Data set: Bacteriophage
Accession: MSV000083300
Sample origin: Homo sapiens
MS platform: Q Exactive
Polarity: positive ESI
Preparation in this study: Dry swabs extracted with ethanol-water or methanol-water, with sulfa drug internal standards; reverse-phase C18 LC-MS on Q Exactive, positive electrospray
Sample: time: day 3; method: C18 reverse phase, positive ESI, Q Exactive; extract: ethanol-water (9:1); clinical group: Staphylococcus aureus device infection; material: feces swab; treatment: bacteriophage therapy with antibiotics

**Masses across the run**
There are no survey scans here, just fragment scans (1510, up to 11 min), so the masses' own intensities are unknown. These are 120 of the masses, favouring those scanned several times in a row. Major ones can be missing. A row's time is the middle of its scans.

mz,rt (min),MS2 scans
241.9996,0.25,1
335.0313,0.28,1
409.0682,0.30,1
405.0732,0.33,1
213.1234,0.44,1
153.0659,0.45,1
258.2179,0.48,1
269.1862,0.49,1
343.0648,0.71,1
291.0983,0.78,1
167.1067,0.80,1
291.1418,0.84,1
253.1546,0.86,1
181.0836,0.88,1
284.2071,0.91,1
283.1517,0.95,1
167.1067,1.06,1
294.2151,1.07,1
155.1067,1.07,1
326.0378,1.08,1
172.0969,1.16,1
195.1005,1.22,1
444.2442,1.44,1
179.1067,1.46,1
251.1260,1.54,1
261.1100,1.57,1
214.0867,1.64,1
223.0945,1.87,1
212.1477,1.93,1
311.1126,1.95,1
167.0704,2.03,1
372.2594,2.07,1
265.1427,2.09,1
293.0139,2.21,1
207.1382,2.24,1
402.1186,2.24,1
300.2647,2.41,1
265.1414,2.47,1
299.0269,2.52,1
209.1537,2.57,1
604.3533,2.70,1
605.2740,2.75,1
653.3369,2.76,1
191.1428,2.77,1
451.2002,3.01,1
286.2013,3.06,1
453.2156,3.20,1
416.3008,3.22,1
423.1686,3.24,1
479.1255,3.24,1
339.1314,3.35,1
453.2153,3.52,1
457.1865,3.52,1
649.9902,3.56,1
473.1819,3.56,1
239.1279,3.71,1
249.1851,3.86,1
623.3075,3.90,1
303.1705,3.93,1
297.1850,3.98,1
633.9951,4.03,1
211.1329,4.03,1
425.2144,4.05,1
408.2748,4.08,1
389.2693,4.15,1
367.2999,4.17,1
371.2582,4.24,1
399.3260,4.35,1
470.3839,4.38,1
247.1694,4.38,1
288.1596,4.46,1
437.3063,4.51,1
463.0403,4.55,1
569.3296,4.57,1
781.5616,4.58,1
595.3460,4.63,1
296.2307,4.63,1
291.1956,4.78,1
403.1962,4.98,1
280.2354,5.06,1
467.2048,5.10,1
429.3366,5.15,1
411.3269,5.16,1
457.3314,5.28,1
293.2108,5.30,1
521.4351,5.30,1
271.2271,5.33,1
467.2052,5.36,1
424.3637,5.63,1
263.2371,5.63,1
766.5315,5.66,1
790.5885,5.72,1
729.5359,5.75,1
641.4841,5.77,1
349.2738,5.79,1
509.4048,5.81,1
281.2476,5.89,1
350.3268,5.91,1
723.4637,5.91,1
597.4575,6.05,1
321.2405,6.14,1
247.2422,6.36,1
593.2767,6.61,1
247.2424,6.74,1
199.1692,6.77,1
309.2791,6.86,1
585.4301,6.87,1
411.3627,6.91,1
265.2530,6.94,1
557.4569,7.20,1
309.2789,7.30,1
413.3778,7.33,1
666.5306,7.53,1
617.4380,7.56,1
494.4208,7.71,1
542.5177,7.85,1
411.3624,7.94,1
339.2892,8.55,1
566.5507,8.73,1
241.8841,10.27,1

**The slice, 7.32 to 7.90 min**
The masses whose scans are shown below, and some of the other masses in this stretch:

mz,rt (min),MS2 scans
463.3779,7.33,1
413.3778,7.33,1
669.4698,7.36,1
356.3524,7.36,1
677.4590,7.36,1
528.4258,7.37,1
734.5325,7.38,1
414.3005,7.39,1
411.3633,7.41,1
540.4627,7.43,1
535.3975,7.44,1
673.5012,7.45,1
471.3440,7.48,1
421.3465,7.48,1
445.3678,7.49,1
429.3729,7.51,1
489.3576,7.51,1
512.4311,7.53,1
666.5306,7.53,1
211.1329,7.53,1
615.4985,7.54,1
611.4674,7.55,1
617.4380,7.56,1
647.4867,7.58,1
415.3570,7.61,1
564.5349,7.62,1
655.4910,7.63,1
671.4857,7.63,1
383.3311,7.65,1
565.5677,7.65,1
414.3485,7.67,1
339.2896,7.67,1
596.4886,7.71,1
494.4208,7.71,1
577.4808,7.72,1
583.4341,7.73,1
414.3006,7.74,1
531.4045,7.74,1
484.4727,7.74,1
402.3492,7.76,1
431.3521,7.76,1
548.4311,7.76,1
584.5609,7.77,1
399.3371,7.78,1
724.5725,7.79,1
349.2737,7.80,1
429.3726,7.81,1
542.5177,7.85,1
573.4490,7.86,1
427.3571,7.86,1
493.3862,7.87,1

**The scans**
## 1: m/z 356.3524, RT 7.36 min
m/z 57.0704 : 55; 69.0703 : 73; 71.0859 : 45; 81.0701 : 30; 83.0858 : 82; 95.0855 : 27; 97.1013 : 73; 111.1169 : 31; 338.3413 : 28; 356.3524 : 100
Likely formula C22H45NO2 ([M+H]+, ion C22H46NO2+).
Fragment ions:
- 356.3524 precursor
- 338.3413 C22H44NO+ loss of H2O
- 111.1169 C8H15+
- 97.1013 C7H13+
- 95.0855 C7H11+
- 83.0858 C6H11+
- 81.0701 C6H9+
- 71.0859 C5H11+
- 69.0703 C5H9+
- 57.0704 C4H9+

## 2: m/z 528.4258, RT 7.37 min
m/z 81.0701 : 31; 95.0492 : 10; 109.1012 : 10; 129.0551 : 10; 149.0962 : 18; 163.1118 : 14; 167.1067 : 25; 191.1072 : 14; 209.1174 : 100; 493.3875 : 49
Likely formula C30H54O6 ([M+NH4]+, ion C30H58NO6+).
Fragment ions:
- 209.1174 C12H17O3+
- 191.1072 C12H15O2+
- 167.1067 C10H15O2+
- 163.1118 C11H15O+
- 149.0962 C10H13O+
- 129.0551 C6H9O3+
- 109.1012 C8H13+
- 95.0492 C6H7O+
- 81.0701 C6H9+

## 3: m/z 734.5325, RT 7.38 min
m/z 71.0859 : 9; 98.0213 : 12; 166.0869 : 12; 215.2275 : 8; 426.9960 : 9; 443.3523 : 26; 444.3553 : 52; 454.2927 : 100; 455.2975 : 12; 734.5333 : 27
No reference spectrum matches. No formula scored well. Small ions: 166.0869 C9H12NO2+, 71.0859 C5H11+.

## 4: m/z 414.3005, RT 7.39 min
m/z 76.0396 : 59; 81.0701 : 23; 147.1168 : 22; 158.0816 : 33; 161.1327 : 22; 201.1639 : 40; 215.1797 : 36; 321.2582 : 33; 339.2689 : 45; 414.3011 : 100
[M+H-2H2O]+, C26H43NO5, C1CC2(C)C(C(C)CCC(=O)NCC(=O)O)CCC2C2C(O)CC3CC(O)CCC3(C)C12, Glycoursodeoxycholic acid [level 2].
Fragment ions:
- 414.3011 precursor
- 339.2689 C24H35O+ loss of C2H5NO2
- 321.2582 C24H33+ loss of C2H7NO3
- 215.1797 C16H23+
- 201.1639 C15H21+
- 161.1327 C12H17+
- 158.0816 C7H12NO3+ from *C(C)CCC(=O)NCC(=O)O
- 147.1168 C11H15+
- 81.0701 C6H9+
- 76.0396 C2H6NO2+

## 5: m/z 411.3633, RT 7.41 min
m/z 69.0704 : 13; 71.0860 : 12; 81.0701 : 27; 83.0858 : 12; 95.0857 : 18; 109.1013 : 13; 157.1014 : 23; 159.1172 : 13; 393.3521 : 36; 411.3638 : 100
The ion is C29H47O+. Likely class: Steroids and steroid derivatives.
Fragment ions:
- 411.3638 precursor
- 393.3521 C29H45+ loss of H2O
- 159.1172 C12H15+
- 157.1014 C12H13+
- 109.1013 C8H13+
- 95.0857 C7H11+
- 83.0858 C6H11+
- 81.0701 C6H9+
- 71.0860 C5H11+
- 69.0704 C5H9+

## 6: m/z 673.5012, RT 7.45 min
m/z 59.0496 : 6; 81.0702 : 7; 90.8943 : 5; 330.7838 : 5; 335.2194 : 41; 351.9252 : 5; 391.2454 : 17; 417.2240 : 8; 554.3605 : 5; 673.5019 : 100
Tentative composition C39H70NaO7+.
Fragment ions:
- 673.5019 precursor
- 417.2240 C22H34NaO6+
- 391.2454 C21H36NaO5+
- 335.2194 C18H32NaO4+
- 81.0702 C6H9+
- 59.0496 C3H7O+

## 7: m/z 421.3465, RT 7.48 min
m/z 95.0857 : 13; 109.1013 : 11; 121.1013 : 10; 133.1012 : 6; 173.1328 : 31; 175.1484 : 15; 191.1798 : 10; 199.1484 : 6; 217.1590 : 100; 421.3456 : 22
The ion is C30H45O+.
Fragment ions:
- 421.3456 precursor
- 217.1590 C15H21O+
- 199.1484 C15H19+
- 191.1798 C14H23+
- 175.1484 C13H19+
- 173.1328 C13H17+
- 133.1012 C10H13+
- 121.1013 C9H13+
- 109.1013 C8H13+
- 95.0857 C7H11+

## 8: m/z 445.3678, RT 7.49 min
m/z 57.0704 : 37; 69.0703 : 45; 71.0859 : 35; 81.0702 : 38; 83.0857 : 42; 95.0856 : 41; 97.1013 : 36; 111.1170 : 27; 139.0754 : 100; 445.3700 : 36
The ion is C29H49O3+.
Fragment ions:
- 445.3700 precursor
- 139.0754 C8H11O2+
- 111.1170 C8H15+
- 97.1013 C7H13+
- 95.0856 C7H11+
- 83.0857 C6H11+
- 81.0702 C6H9+
- 71.0859 C5H11+
- 69.0703 C5H9+
- 57.0704 C4H9+

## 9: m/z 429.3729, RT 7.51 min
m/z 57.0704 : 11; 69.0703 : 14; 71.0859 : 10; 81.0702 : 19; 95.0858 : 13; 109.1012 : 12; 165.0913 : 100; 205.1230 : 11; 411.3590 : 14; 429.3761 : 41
The ion is C29H49O2+. Likely class: Prenol lipids.
Fragment ions:
- 429.3761 precursor
- 205.1230 C13H17O2+
- 165.0913 C10H13O2+
- 109.1012 C8H13+
- 95.0858 C7H11+
- 81.0702 C6H9+
- 71.0859 C5H11+
- 69.0703 C5H9+
- 57.0704 C4H9+

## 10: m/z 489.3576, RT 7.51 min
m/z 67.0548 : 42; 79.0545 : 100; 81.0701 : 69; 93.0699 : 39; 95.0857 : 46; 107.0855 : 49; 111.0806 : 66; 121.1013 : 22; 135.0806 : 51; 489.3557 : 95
The ion is C30H49O5+.
Fragment ions:
- 489.3557 precursor
- 135.0806 C9H11O+
- 121.1013 C9H13+
- 111.0806 C7H11O+
- 107.0855 C8H11+
- 95.0857 C7H11+
- 93.0699 C7H9+
- 81.0701 C6H9+
- 79.0545 C6H7+
- 67.0548 C5H7+

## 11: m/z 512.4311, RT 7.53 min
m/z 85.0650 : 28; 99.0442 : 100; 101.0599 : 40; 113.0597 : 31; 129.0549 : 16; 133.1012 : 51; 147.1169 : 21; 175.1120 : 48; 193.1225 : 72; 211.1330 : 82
Tentative composition C30H58NO5+.
Fragment ions:
- 211.1330 C12H19O3+
- 193.1225 C12H17O2+
- 175.1120 C12H15O+
- 147.1169 C11H15+
- 133.1012 C10H13+
- 129.0549 C6H9O3+
- 113.0597 C6H9O2+
- 101.0599 C5H9O2+
- 99.0442 C5H7O2+
- 85.0650 C5H9O+

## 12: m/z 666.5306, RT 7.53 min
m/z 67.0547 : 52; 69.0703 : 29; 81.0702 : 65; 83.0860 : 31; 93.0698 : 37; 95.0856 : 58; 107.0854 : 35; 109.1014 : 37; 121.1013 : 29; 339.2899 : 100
Level 4: C39H72NO7+.
Fragment ions:
- 339.2899 C21H39O3+
- 121.1013 C9H13+
- 109.1014 C8H13+
- 107.0854 C8H11+
- 95.0856 C7H11+
- 93.0698 C7H9+
- 83.0860 C6H11+
- 81.0702 C6H9+
- 69.0703 C5H9+
- 67.0547 C5H7+

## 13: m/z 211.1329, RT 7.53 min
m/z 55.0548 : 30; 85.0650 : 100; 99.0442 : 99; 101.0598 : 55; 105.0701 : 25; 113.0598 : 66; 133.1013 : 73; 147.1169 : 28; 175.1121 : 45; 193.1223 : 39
The ion is C12H19O3+.
Fragment ions:
- 193.1223 C12H17O2+ loss of H2O
- 175.1121 C12H15O+ loss of 2 H2O
- 147.1169 C11H15+ loss of CH2O2 + H2O
- 133.1013 C10H13+ loss of C2H6O3
- 113.0598 C6H9O2+ loss of C6H10O
- 105.0701 C8H9+
- 101.0598 C5H9O2+
- 99.0442 C5H7O2+
- 85.0650 C5H9O+
- 55.0548 C4H7+

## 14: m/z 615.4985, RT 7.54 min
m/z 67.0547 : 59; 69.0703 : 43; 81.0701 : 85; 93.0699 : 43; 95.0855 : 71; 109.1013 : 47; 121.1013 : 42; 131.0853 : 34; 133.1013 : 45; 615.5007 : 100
Likely formula C39H66O5 ([M+H]+, ion C39H67O5+).
Fragment ions:
- 615.5007 precursor
- 133.1013 C10H13+
- 131.0853 C10H11+
- 121.1013 C9H13+
- 109.1013 C8H13+
- 95.0855 C7H11+
- 93.0699 C7H9+
- 81.0701 C6H9+
- 69.0703 C5H9+
- 67.0547 C5H7+

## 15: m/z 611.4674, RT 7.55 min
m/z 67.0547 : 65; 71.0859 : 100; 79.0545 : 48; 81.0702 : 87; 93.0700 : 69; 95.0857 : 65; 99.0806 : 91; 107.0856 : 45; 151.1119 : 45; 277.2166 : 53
Tentative composition C39H63O5+.
Fragment ions:
- 277.2166 C18H29O2+
- 151.1119 C10H15O+
- 107.0856 C8H11+
- 99.0806 C6H11O+
- 95.0857 C7H11+
- 93.0700 C7H9+
- 81.0702 C6H9+
- 79.0545 C6H7+
- 71.0859 C5H11+
- 67.0547 C5H7+

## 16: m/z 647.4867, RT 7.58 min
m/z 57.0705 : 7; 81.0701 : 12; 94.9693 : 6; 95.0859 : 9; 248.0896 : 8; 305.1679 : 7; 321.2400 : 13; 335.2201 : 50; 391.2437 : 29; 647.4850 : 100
Tentative composition C37H68NaO7+.
Fragment ions:
- 647.4850 precursor
- 335.2201 C18H32NaO4+
- 321.2400 C18H34NaO3+
- 95.0859 C7H11+
- 81.0701 C6H9+
- 57.0705 C4H9+

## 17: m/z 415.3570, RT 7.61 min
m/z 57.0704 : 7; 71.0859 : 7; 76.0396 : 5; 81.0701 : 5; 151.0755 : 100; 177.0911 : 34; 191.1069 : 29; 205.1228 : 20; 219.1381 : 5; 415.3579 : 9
Tentative composition C28H47O2+.
Possible structures for C28H46O2 [M+H]+ (probability):
- dehydro-gamma-tocopherol, Cc1c(O)cc2c(c1C)OC(C)(CCCC(C)CCCC(C)CCCC(C)C)C=C2 (8%)
- CC(=CCCC(C)CCCC1(C)CCc2c(C)c(O)cc(C)c2O1)CCCC(C)C (6%)
- other (86%)
Fragment ions:
- 415.3579 precursor
- 219.1381 C14H19O2+
- 205.1228 C13H17O2+
- 191.1069 C12H15O2+
- 177.0911 C11H13O2+
- 151.0755 C9H11O2+
- 81.0701 C6H9+
- 71.0859 C5H11+
- 57.0704 C4H9+

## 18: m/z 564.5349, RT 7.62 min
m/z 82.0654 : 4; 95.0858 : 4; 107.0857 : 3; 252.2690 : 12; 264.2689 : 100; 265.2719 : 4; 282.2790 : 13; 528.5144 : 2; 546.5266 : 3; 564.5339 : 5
Fragments are those of a ceramide. Mass fits Cer 18:1;O2/18:1, C36H69NO3, as [M+H]+. Double-bond positions are not determined.
Fragment ions:
- 564.5339 precursor
- 282.2790 C18H36NO+
- 264.2689 C18H34N+
- 252.2690 C17H34N+

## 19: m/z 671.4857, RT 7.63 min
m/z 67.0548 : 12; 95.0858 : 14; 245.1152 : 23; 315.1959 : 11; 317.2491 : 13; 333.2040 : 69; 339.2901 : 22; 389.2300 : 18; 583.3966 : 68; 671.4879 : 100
Tentative composition C39H68NaO7+. This ion alone may not settle the call.
Fragment ions:
- 671.4879 precursor
- 583.3966 C34H56NaO6+ loss of C5H12O
- 389.2300 C21H34NaO5+
- 339.2901 C21H39O3+
- 333.2040 C18H30NaO4+
- 315.1959 C20H27O3+
- 245.1152 C13H18NaO3+
- 95.0858 C7H11+
- 67.0548 C5H7+

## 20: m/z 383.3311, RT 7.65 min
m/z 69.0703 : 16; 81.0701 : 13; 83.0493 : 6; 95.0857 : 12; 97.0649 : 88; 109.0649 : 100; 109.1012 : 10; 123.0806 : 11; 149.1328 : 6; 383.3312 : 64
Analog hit: Brassicasterol | CC(C)C(C)C=CC(C)C1CCC2C3CC=C4CC(O)CCC4(C)C3CCC12C | [M+H]+ | delta -16.0313 | -CH4. 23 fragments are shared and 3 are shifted. That gives C27H42O ([M+H]+). Treat the relationship as a lead only.
Fragment ions:
- 383.3312 precursor
- 149.1328 C11H17+
- 123.0806 C8H11O+
- 109.0649 C7H9O+
- 97.0649 C6H9O+
- 95.0857 C7H11+
- 83.0493 C5H7O+
- 81.0701 C6H9+
- 69.0703 C5H9+

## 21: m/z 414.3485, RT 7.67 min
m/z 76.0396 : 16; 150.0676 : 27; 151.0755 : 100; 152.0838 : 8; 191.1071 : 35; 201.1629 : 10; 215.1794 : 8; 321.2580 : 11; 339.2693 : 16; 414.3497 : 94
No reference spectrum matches. No formula scored well. Small ions: 151.0755 C9H11O2+, 76.0396 C2H6NO2+.

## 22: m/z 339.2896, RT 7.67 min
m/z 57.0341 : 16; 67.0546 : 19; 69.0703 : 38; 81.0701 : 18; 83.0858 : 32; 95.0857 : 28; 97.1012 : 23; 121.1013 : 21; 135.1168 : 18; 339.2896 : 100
The ion is C21H39O3+. Likely class: Glycerolipids.
Fragment ions:
- 339.2896 precursor
- 135.1168 C10H15+
- 121.1013 C9H13+
- 97.1012 C7H13+
- 95.0857 C7H11+
- 83.0858 C6H11+
- 81.0701 C6H9+
- 69.0703 C5H9+
- 67.0546 C5H7+
- 57.0341 C3H5O+

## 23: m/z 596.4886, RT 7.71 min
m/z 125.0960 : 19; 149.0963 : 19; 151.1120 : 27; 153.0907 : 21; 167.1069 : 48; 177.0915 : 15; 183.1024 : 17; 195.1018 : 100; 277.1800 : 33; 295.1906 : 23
Likely formula C35H62O6 ([M+NH4]+, ion C35H66NO6+).
Fragment ions:
- 295.1906 C17H27O4+
- 277.1800 C17H25O3+
- 195.1018 C11H15O3+
- 183.1024 C10H15O3+
- 177.0915 C11H13O2+
- 167.1069 C10H15O2+
- 153.0907 C9H13O2+
- 151.1120 C10H15O+
- 149.0963 C10H13O+
- 125.0960 C8H13O+

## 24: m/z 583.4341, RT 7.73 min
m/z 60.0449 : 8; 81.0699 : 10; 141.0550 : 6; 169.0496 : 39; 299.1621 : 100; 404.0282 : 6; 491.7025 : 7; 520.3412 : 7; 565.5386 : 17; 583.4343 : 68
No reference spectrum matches. No formula scored well. Small ions: 169.0496 C8H9O4+, 141.0550 C7H9O3+, 81.0699 C6H9+, 60.0449 C2H6NO+.

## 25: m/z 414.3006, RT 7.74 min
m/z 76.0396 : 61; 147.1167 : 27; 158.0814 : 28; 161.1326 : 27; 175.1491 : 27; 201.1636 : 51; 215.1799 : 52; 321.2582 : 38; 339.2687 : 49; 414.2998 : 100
[M+H-2H2O]+, C26H43NO5, CC(CCC(=O)NCC(=O)O)C1CCC2C3C(O)CC4CC(O)CCC4(C)C3CCC12C, Glycoursodeoxycholic acid [level 2].
Fragment ions:
- 414.2998 precursor
- 339.2687 C24H35O+ loss of C2H5NO2
- 321.2582 C24H33+ loss of C2H7NO3
- 215.1799 C16H23+
- 201.1636 C15H21+
- 175.1491 C13H19+
- 161.1326 C12H17+
- 158.0814 C7H12NO3+ from *C(C)CCC(=O)NCC(=O)O
- 147.1167 C11H15+
- 76.0396 C2H6NO2+

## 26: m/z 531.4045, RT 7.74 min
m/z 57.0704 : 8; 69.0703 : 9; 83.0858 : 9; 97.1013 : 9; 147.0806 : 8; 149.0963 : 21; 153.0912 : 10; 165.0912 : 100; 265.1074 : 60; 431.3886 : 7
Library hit: vitamin e succinate; C33H54O5; [M+H]+; Cc1c(C)c2c(c(C)c1OC(=O)CCC(=O)O)CCC(C)(CCCC(C)CCCC(C)CCCC(C)C)O2. Chain isomers are possible.
Fragment ions:
- 431.3886 C29H51O2+
- 265.1074 C14H17O5+
- 165.0912 C10H13O2+
- 153.0912 C9H13O2+
- 149.0963 C10H13O+
- 147.0806 C10H11O+
- 97.1013 C7H13+
- 83.0858 C6H11+
- 69.0703 C5H9+
- 57.0704 C4H9+

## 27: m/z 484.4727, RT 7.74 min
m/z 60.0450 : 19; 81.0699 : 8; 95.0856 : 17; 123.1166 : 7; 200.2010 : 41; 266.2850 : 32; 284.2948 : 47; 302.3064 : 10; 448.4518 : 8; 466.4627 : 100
Likely formula C30H61NO3 ([M+H]+, ion C30H62NO3+). Likely class: Sphingolipids.
Fragment ions:
- 466.4627 C30H60NO2+ loss of H2O
- 448.4518 C30H58NO+ loss of 2 H2O
- 302.3064 C18H40NO2+
- 284.2948 C18H38NO+
- 266.2850 C18H36N+
- 200.2010 C12H26NO+
- 123.1166 C9H15+
- 95.0856 C7H11+
- 81.0699 C6H9+
- 60.0450 C2H6NO+

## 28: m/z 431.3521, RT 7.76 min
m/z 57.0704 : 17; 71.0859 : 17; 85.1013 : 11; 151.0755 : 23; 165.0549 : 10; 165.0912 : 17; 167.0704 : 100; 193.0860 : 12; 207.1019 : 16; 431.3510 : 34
The ion is C28H47O3+.
Fragment ions:
- 431.3510 precursor
- 207.1019 C12H15O3+
- 193.0860 C11H13O3+
- 167.0704 C9H11O3+
- 165.0912 C10H13O2+
- 165.0549 C9H9O3+
- 151.0755 C9H11O2+
- 85.1013 C6H13+
- 71.0859 C5H11+
- 57.0704 C4H9+

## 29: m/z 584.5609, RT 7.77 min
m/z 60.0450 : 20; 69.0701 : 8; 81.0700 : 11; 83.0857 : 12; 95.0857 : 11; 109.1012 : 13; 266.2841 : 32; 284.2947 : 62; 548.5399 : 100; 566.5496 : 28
Likely formula C36H73NO4 ([M+H]+, ion C36H74NO4+). Likely class: Sphingolipids.
Fragment ions:
- 566.5496 C36H72NO3+ loss of H2O
- 548.5399 C36H70NO2+ loss of 2 H2O
- 284.2947 C18H38NO+
- 266.2841 C18H36N+
- 109.1012 C8H13+
- 95.0857 C7H11+
- 83.0857 C6H11+
- 81.0700 C6H9+
- 69.0701 C5H9+
- 60.0450 C2H6NO+

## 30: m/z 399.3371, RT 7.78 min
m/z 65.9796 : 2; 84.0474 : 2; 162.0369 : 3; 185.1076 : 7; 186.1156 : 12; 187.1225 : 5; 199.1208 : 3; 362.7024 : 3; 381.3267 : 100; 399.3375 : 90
Tentative composition C26H43N2O+.
Fragment ions:
- 399.3375 precursor
- 381.3267 C26H41N2+ loss of H2O
- 187.1225 C12H15N2+
- 186.1156 C12H14N2+•
- 185.1076 C12H13N2+

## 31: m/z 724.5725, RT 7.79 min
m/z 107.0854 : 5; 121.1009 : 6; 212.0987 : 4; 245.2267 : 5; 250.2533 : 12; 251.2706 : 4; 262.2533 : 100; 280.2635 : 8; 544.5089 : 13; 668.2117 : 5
A weak lead: HexCer 36:3;O2, C42H77NO8, [M+H]+.
Fragment ions:
- 544.5089 C36H66NO2+
- 280.2635 C18H34NO+
- 262.2533 C18H32N+
- 250.2533 C17H32N+
- 245.2267 C18H29+
- 121.1009 C9H13+
- 107.0854 C8H11+

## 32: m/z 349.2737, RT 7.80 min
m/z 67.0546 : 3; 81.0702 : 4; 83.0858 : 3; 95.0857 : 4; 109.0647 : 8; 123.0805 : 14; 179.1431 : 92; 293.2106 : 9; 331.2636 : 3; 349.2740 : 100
The ion is C22H37O3+.
Fragment ions:
- 349.2740 precursor
- 293.2106 C18H29O3+ loss of C4H8
- 179.1431 C12H19O+
- 123.0805 C8H11O+
- 109.0647 C7H9O+
- 95.0857 C7H11+

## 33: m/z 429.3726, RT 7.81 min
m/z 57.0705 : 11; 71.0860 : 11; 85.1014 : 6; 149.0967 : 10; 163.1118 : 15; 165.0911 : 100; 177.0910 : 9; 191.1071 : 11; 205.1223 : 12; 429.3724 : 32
The ion is C29H49O2+.
Possible structures (probability):
- Cc1c(C)c2c(c(C)c1O)C=CC(C)(CCCC(C)CCCC(C)CCCC(C)C)O2 as [M+H]+ (12%)
- Tocopherylquinone, CC1=C(C)C(=O)C(CCC(C)(O)CCCC(C)CCCC(C)CCCC(C)C)=C(C)C1=O as [M+H-H2O]+ (9%)
- Cc1c(C)c2c(c(C)c1O)CCC(C)(CCCC(C)CCCC(C)CCCC(C)(C)O)O2 as [M+H-H2O]+ (4%)
- 13-hydroxy-alpha-tocopherol, Cc1c(C)c2c(c(C)c1O)CCC(C)(CCCC(C)CCCC(C)CCCC(C)CO)O2 as [M+H-H2O]+ (3%)
- other (72%)
Fragment ions:
- 429.3724 precursor
- 205.1223 C13H17O2+
- 191.1071 C12H15O2+
- 177.0910 C11H13O2+
- 165.0911 C10H13O2+
- 163.1118 C11H15O+
- 149.0967 C10H13O+
- 85.1014 C6H13+
- 71.0860 C5H11+
- 57.0705 C4H9+

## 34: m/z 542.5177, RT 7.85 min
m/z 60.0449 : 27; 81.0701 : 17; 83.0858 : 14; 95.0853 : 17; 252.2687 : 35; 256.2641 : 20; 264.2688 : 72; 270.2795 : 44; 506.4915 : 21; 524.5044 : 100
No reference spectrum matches. No formula scored well. Small ions: 95.0853 C7H11+, 83.0858 C6H11+, 81.0701 C6H9+, 60.0449 C2H6NO+.

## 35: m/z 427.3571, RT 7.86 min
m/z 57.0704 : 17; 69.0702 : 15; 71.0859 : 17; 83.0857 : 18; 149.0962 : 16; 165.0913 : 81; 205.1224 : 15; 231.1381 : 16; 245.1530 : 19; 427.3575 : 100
The ion is C29H47O2+. Likely class: Prenol lipids.
Fragment ions:
- 427.3575 precursor
- 245.1530 C16H21O2+
- 231.1381 C15H19O2+
- 205.1224 C13H17O2+
- 165.0913 C10H13O2+
- 149.0962 C10H13O+
- 83.0857 C6H11+
- 71.0859 C5H11+
- 69.0702 C5H9+
- 57.0704 C4H9+

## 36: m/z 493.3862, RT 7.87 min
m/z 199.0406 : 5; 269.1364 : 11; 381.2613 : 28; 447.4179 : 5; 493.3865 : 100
Tentative composition C28H54NaO5+.
Fragment ions:
- 493.3865 precursor
- 381.2613 C20H38NaO5+
- 269.1364 C12H22NaO5+

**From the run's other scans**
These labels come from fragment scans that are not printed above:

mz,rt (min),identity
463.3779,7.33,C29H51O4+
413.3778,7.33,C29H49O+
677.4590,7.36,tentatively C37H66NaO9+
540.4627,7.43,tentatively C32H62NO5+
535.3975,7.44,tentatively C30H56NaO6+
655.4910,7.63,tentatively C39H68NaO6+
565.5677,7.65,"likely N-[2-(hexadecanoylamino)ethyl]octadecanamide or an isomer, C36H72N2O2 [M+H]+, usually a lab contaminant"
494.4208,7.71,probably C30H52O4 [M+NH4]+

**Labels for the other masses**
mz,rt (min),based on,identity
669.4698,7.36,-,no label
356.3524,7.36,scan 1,probably C22H45NO2 [M+H]+
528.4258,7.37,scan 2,probably C30H54O6 [M+NH4]+
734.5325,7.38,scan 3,no label
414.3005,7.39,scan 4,"putatively Glycoursodeoxycholic acid, C26H43NO5 [M+H-2H2O]+"
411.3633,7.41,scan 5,C29H47O+
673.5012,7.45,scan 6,tentatively C39H70NaO7+
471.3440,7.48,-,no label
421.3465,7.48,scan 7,C30H45O+
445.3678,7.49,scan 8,C29H49O3+
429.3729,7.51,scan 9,C29H49O2+
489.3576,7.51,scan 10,C30H49O5+
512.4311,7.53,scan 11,tentatively C30H58NO5+
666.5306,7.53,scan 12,C39H72NO7+
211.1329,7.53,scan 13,C12H19O3+
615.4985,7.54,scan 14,probably C39H66O5 [M+H]+
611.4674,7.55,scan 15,tentatively C39H63O5+
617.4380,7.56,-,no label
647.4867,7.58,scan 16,tentatively C37H68NaO7+
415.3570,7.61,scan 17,tentatively C28H47O2+
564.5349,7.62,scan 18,"Cer 18:1;O2/18:1, C36H69NO3 [M+H]+"
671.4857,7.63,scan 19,tentatively C39H68NaO7+
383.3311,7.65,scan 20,probably C27H42O [M+H]+
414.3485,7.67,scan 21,no label
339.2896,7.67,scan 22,C21H39O3+
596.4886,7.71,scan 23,probably C35H62O6 [M+NH4]+
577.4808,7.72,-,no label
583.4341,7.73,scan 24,no label
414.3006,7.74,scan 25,"putatively Glycoursodeoxycholic acid, C26H43NO5 [M+H-2H2O]+"
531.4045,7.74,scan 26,"putatively vitamin e succinate or an isomer, C33H54O5 [M+H]+"
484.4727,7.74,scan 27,probably C30H61NO3 [M+H]+
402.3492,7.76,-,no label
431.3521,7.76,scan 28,C28H47O3+
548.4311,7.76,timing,probably [M+NH4]+ of the molecule that gives 531.4045 (putatively vitamin e succinate or an isomer)
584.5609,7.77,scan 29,probably C36H73NO4 [M+H]+
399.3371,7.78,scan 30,tentatively C26H43N2O+
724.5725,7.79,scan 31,"tentatively HexCer 36:3;O2, C42H77NO8 [M+H]+"
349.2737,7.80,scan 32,C22H37O3+
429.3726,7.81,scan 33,C29H49O2+
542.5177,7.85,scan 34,no label
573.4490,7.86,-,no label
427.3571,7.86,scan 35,C29H47O2+
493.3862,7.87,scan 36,tentatively C28H54NaO5+

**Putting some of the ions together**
- At 7.74 min, 2 masses probably come from one molecule, putatively vitamin e succinate or an isomer (C33H54O5): 531.4045 [M+H]+ and 548.4311 [M+NH4]+.